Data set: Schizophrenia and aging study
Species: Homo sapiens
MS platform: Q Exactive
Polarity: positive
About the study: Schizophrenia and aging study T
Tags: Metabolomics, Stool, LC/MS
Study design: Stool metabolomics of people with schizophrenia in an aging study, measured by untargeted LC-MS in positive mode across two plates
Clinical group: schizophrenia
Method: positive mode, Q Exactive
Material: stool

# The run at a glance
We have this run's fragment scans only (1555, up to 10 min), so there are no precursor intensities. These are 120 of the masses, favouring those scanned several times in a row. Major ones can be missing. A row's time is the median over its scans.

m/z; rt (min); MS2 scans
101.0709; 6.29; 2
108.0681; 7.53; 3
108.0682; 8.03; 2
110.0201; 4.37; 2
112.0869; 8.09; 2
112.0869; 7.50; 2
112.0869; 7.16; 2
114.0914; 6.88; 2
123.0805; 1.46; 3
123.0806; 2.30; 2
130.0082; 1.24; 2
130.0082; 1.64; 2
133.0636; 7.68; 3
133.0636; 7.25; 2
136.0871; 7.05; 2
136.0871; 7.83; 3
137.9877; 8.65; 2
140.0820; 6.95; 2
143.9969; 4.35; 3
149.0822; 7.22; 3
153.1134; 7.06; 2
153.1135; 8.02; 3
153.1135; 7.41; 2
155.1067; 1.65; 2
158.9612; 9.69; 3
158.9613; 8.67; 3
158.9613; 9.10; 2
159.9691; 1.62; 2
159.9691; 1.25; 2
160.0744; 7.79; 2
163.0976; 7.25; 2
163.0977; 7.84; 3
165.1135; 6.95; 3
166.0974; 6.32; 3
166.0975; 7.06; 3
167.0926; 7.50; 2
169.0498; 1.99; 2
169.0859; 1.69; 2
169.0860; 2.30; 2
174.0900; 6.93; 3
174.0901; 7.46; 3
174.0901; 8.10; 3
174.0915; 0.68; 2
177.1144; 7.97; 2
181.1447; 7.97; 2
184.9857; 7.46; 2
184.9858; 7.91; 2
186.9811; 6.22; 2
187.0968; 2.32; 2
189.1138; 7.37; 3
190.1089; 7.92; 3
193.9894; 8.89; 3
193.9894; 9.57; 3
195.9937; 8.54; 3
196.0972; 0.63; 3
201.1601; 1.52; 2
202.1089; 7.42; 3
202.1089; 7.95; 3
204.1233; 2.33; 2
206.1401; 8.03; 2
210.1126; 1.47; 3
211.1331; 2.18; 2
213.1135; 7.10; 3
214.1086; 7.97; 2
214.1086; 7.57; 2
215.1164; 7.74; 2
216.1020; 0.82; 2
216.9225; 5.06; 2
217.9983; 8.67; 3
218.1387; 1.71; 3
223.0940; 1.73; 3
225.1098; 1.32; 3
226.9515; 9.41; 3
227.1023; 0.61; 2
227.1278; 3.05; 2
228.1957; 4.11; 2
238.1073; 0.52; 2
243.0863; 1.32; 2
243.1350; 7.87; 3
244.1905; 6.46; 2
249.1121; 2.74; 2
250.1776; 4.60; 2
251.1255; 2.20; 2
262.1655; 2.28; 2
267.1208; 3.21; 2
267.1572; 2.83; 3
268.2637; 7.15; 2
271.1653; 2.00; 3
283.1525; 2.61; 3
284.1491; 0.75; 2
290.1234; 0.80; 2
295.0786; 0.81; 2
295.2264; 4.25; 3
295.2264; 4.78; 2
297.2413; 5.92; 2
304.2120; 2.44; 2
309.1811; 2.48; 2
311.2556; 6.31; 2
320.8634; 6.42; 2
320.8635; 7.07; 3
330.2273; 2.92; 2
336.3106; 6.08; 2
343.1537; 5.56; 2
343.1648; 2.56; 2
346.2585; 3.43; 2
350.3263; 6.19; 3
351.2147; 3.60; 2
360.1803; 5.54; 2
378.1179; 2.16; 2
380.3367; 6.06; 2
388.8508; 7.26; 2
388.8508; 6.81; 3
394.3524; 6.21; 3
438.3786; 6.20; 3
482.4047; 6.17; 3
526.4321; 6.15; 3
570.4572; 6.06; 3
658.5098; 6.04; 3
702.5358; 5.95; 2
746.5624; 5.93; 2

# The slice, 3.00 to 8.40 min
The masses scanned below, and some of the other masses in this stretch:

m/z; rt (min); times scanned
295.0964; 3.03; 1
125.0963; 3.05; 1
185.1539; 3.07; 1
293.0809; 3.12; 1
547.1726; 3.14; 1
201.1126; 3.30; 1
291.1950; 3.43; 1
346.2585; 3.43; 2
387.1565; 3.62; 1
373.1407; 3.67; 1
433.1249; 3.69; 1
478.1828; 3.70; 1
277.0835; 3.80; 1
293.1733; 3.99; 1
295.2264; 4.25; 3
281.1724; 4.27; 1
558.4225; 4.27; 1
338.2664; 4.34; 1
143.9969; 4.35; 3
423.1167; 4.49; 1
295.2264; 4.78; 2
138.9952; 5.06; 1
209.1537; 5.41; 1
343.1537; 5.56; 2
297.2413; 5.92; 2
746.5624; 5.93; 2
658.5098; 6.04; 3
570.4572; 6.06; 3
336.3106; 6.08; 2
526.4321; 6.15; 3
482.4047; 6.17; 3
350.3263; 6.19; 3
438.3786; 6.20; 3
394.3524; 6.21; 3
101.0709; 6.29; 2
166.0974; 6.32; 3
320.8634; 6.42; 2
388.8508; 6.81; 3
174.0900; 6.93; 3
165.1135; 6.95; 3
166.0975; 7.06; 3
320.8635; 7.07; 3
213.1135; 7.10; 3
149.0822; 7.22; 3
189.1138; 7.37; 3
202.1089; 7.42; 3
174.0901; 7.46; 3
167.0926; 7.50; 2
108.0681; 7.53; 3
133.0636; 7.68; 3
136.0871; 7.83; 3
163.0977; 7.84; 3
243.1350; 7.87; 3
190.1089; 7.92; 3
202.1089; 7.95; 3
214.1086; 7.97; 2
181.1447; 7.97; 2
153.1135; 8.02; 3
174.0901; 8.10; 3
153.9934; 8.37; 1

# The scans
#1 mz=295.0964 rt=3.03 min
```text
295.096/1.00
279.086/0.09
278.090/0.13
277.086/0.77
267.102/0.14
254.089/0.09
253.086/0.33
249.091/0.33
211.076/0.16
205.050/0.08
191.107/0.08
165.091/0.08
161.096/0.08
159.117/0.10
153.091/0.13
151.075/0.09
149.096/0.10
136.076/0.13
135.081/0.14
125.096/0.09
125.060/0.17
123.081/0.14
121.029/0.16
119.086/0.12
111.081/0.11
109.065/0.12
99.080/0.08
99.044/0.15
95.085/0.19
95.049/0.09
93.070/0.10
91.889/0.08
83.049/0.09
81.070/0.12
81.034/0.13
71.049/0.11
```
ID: The ion is C18H15O4+.
Assigned peaks:
  295.096 C18H15O4+ (precursor)
  277.086 C18H13O3+ (loss of H2O)
  267.102 C17H15O3+ (loss of CO)
  253.086 C16H13O3+ (loss of C2H2O)
  249.091 C17H13O2+ (loss of CH2O2)
  211.076 C14H11O2+ (loss of C4H4O2)
  205.050 C11H9O4+ (loss of C7H6)
  125.060 C7H9O2+
  121.029 C7H5O2+
  109.065 C7H9O+
  99.044 C5H7O2+
  95.049 C6H7O+
  93.070 C7H9+
  83.049 C5H7O+
  81.070 C6H9+
  81.034 C5H5O+
  71.049 C4H7O+

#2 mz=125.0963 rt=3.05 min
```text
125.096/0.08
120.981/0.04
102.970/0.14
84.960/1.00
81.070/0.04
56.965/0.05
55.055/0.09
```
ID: Ion C8H13O+, likely [M+H]+ of C8H12O; structure open. Much of the strong signal is not assigned to this ion.

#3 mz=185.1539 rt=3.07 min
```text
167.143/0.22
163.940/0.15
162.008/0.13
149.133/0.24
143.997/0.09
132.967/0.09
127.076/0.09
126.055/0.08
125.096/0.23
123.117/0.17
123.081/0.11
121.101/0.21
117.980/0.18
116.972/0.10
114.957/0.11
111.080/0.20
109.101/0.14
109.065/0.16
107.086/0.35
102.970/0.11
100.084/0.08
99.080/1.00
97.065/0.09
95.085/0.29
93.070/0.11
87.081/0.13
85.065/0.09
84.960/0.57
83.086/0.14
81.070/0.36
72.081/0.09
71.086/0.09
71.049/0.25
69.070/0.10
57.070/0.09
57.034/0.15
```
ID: Ion C11H21O2+, likely [M+H]+ of C11H20O2; structure open.
Assigned peaks:
  167.143 C11H19O+ (loss of H2O)
  149.133 C11H17+ (loss of 2 H2O)
  127.076 C7H11O2+ (loss of C4H10)
  125.096 C8H13O+ (loss of C3H8O)
  123.117 C9H15+ (loss of C2H6O2)
  123.081 C8H11O+
  121.101 C9H13+
  111.080 C7H11O+ (loss of C4H10O)
  109.101 C8H13+ (loss of C3H8O2)
  107.086 C8H11+
  99.080 C6H11O+ (loss of C5H10O)
  97.065 C6H9O+ (loss of C5H12O)
  95.085 C7H11+ (loss of C4H10O2)
  93.070 C7H9+
  87.081 C5H11O+ (loss of C6H10O)
  85.065 C5H9O+
  83.086 C6H11+
  81.070 C6H9+
  71.086 C5H11+
  71.049 C4H7O+
  69.070 C5H9+
  57.070 C4H9+
  57.034 C3H5O+

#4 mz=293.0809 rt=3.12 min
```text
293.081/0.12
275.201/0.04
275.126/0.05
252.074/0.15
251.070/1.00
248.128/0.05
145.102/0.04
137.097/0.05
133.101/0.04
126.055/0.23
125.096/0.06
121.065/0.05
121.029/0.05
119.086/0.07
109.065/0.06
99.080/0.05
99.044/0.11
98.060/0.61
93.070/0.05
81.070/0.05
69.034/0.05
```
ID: Best ion formula, uncertain: C18H13O4+.

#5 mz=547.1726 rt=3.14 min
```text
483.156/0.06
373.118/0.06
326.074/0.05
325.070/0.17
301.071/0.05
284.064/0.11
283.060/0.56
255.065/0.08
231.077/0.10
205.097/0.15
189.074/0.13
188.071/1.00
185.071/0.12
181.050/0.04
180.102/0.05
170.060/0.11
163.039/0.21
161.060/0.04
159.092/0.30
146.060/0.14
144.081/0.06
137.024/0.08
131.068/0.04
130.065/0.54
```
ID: Low-mass fragments fit 159.092 C10H11N2+, 144.081 C10H10N+, 130.065 C9H8N+. Possible markers: 159.092 (tryptophan immonium), 130.065 (indole methylene).

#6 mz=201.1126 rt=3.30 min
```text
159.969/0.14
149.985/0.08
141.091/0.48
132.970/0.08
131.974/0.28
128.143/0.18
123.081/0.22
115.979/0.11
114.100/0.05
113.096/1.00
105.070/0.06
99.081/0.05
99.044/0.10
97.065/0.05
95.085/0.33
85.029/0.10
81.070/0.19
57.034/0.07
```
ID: Best ion formula, uncertain: C10H17O4+.
Assigned peaks:
  141.091 C8H13O2+ (loss of C2H4O2)
  123.081 C8H11O+ (loss of C2H6O3)
  113.096 C7H13O+ (loss of C3H4O3)
  105.070 C8H9+
  99.081 C6H11O+
  99.044 C5H7O2+
  97.065 C6H9O+
  95.085 C7H11+
  85.029 C4H5O2+
  81.070 C6H9+
  57.034 C3H5O+

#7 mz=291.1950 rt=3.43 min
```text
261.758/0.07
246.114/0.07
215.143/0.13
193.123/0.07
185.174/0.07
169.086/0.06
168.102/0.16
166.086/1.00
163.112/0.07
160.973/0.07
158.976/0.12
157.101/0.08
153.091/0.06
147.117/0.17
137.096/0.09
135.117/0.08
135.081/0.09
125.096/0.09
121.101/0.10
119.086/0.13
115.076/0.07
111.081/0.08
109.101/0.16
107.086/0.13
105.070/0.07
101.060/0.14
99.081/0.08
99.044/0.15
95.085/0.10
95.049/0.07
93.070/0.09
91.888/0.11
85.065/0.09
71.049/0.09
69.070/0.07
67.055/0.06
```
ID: Ion C18H27O3+, likely [M+H]+ of C18H26O3; structure open.

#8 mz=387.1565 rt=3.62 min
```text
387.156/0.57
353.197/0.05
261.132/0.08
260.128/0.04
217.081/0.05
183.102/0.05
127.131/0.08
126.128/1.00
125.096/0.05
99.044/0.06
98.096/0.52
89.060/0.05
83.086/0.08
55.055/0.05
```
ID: [M+H]+ of C21H26N2OS2; best candidate, uncertain: mesoridazine, CN1CCCCC1CCN1c2ccccc2Sc2ccc([S+](C)[O-])cc21. Class: Benzothiazines.
Candidates for C21H26N2OS2 [M+H]+, with the chance of each:
  mesoridazine, CN1CCCCC1CCN1c2ccccc2Sc2ccc([S+](C)[O-])cc21 0.57
  CSc1ccc2c(c1)N(CCC1CCCCN1C)c1ccccc1[S+]2[O-] 0.20
  CSC1C=CC2=C(C1=O)N(CCC1CCCCN1C)c1ccccc1S2 0.04
  not listed 0.19
Assigned peaks:
  387.156 C21H27N2OS2+ (precursor)
  261.132 C16H21OS+
  126.128 C8H16N+
  125.096 C8H13O+
  98.096 C6H12N+
  83.086 C6H11+
  55.055 C4H7+

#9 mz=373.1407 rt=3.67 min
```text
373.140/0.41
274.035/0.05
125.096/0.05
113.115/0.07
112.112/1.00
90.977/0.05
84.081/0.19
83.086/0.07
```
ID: Ion C20H25N2OS2+, likely [M+H]+ of C20H24N2OS2; structure open. Class: Benzothiazines.
Assigned peaks:
  373.140 C20H25N2OS2+ (precursor)
  274.035 C14H12NOS2+ (loss of C6H13N)
  125.096 C8H13O+
  112.112 C7H14N+
  84.081 C5H10N+
  83.086 C6H11+

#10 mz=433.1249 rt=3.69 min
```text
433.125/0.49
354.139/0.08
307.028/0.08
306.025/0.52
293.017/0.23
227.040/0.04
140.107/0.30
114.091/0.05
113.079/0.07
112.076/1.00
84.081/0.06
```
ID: [M+H]+ of C21H24N2O4S2; a weak lead is CN1C(=O)CCCC1CCN1c2ccccc2S(=O)c2ccc(S(C)(=O)=O)cc21 or something close to it. Class: Benzothiazines.
Candidates for C21H24N2O4S2 [M+H]+, with the chance of each:
  CN1C(=O)CCCC1CCN1c2ccccc2S(=O)c2ccc(S(C)(=O)=O)cc21 0.07
  CN1C(=O)CCCC1CCN1c2ccc(O)cc2Sc2ccc(S(C)(=O)=O)cc21 (in silico) 0.05
  not listed 0.88
Assigned peaks:
  433.125 C21H25N2O4S2+ (precursor)
  306.025 C14H12NO3S2+
  293.017 C13H11NO3S2+•
  140.107 C8H14NO+
  114.091 C6H12NO+
  112.076 C6H10NO+
  84.081 C5H10N+

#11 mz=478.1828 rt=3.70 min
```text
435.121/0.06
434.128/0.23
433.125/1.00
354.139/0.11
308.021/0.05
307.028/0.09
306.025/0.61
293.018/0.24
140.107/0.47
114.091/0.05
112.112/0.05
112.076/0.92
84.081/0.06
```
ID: Mass differences fit C2H7N to 433.125. Low-mass fragments fit 140.107 C8H14NO+, 112.076 C6H10NO+, 84.081 C5H10N+.

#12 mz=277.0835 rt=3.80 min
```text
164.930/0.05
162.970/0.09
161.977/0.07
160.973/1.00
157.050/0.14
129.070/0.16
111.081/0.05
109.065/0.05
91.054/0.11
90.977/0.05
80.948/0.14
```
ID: Low-mass fragments fit 157.050 C7H9O4+, 129.070 C10H9+, 111.081 C7H11O+, 91.054 C7H7+.

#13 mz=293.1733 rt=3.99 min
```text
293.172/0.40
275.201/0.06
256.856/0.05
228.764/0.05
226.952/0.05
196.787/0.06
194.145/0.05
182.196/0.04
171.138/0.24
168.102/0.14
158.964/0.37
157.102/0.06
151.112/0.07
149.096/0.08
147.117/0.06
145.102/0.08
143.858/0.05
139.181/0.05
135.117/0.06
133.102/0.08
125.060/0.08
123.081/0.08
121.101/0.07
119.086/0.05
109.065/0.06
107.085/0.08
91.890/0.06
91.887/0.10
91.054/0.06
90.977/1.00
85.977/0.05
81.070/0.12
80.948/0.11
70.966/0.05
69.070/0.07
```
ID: Best ion formula, uncertain: C15H26NaO4+. This ion alone may not settle the call. Much of the strong signal is not assigned to this ion.

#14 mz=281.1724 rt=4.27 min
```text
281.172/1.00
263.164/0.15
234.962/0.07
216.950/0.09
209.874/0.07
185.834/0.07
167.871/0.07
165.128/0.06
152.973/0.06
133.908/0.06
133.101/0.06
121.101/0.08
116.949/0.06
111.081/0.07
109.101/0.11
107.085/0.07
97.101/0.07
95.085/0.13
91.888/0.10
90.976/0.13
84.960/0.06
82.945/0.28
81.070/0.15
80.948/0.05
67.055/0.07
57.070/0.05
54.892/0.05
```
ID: Best ion formula, uncertain: C14H26NaO4+. This ion alone may not settle the call.

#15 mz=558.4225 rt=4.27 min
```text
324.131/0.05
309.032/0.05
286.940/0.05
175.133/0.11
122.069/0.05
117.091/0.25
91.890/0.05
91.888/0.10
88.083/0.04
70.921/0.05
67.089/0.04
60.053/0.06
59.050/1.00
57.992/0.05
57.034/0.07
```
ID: Low-mass fragments fit 117.091 C6H13O2+, 59.050 C3H7O+, 57.034 C3H5O+.

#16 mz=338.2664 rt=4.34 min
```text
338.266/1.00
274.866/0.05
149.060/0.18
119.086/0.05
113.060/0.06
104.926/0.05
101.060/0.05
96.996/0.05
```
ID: The ion is C18H37NNaO3+. This ion alone may not settle the call.

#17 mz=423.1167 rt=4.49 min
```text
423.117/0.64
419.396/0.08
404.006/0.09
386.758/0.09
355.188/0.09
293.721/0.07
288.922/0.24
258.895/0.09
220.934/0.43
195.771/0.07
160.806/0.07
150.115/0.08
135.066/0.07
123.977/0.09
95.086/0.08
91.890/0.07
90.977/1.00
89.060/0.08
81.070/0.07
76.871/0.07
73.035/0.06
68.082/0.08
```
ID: The ion is C21H24N2NaO2S2+. This ion alone may not settle the call. Much of the strong signal is not assigned to this ion.

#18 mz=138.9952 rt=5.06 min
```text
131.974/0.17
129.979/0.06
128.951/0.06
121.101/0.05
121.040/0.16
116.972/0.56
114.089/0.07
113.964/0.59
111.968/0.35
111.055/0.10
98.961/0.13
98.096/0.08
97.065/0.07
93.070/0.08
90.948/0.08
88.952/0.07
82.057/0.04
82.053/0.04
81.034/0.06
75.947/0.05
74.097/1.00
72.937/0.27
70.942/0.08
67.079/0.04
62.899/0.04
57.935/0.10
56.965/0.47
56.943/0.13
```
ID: Likely inorganic or metal-containing ion.

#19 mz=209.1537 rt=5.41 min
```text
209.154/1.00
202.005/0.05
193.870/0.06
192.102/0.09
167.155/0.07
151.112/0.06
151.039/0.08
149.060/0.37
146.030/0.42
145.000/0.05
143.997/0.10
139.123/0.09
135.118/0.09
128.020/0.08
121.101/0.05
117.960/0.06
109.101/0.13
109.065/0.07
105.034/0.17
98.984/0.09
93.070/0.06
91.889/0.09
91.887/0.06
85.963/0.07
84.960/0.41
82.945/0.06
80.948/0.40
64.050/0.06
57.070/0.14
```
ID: Best ion formula, uncertain: C13H21O2+. A better scan would help confirm this. Much of the strong signal is not assigned to this ion.

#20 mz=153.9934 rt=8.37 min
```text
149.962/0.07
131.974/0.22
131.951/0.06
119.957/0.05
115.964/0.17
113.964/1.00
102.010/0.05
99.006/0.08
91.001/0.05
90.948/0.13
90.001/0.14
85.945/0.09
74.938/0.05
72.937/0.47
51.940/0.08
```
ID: Likely inorganic or metal-containing ion.

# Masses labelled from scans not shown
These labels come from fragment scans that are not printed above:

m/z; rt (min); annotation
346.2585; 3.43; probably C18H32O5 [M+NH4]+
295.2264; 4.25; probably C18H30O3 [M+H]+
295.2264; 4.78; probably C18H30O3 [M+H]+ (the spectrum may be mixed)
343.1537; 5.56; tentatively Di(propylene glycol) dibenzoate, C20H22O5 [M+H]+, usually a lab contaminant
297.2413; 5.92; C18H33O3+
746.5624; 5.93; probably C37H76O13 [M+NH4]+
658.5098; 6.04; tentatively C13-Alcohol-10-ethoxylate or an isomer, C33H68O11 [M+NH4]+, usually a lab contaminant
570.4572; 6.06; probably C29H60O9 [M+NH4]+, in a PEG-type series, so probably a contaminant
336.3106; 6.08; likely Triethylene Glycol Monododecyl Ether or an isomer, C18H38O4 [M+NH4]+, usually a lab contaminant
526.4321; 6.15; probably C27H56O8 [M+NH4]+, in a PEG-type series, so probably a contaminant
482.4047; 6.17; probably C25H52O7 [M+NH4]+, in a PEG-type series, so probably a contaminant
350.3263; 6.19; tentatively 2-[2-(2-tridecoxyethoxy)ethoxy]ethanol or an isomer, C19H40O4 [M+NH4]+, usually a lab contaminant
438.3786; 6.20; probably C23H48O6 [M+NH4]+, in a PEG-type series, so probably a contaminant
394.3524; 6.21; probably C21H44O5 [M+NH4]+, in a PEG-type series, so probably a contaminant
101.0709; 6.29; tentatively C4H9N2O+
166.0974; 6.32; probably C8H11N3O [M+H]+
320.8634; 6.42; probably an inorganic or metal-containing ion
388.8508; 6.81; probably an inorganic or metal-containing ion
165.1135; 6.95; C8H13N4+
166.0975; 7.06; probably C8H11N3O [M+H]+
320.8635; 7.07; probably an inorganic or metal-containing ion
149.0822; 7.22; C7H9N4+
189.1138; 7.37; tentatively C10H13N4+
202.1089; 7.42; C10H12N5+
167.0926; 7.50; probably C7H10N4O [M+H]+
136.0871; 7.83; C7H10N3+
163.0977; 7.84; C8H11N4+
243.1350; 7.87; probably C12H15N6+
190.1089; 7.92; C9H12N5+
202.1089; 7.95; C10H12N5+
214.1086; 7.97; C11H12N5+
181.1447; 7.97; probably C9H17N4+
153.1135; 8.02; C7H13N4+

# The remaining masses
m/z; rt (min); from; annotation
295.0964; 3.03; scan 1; C18H15O4+
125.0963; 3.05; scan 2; probably C8H12O [M+H]+ (the spectrum may be mixed)
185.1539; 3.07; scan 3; probably C11H20O2 [M+H]+
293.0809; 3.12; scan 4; tentatively C18H13O4+
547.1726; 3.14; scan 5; no label
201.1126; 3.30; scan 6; tentatively C10H17O4+
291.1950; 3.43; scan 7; probably C18H26O3 [M+H]+
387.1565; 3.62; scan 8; tentatively mesoridazine, C21H26N2OS2 [M+H]+
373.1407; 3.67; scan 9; probably C20H24N2OS2 [M+H]+
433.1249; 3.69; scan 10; tentatively CN1C(=O)CCCC1CCN1c2ccccc2S(=O)c2ccc(S(C)(=O)=O)cc21 or an isomer, C21H24N2O4S2 [M+H]+
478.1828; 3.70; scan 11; no label
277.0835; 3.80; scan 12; no label
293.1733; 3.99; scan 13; tentatively C15H26NaO4+ (the spectrum may be mixed)
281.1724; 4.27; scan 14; tentatively C14H26NaO4+
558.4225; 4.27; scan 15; no label
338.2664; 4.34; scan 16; probably C18H37NNaO3+
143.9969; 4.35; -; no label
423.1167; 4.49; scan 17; probably C21H24N2NaO2S2+ (the spectrum may be mixed)
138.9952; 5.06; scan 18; probably an inorganic or metal-containing ion
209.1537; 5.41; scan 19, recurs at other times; tentatively C13H21O2+ (the spectrum may be mixed) (perhaps background, or a peak's tail)
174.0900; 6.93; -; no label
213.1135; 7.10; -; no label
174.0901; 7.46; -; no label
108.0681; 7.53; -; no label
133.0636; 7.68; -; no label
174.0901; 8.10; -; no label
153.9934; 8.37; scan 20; probably an inorganic or metal-containing ion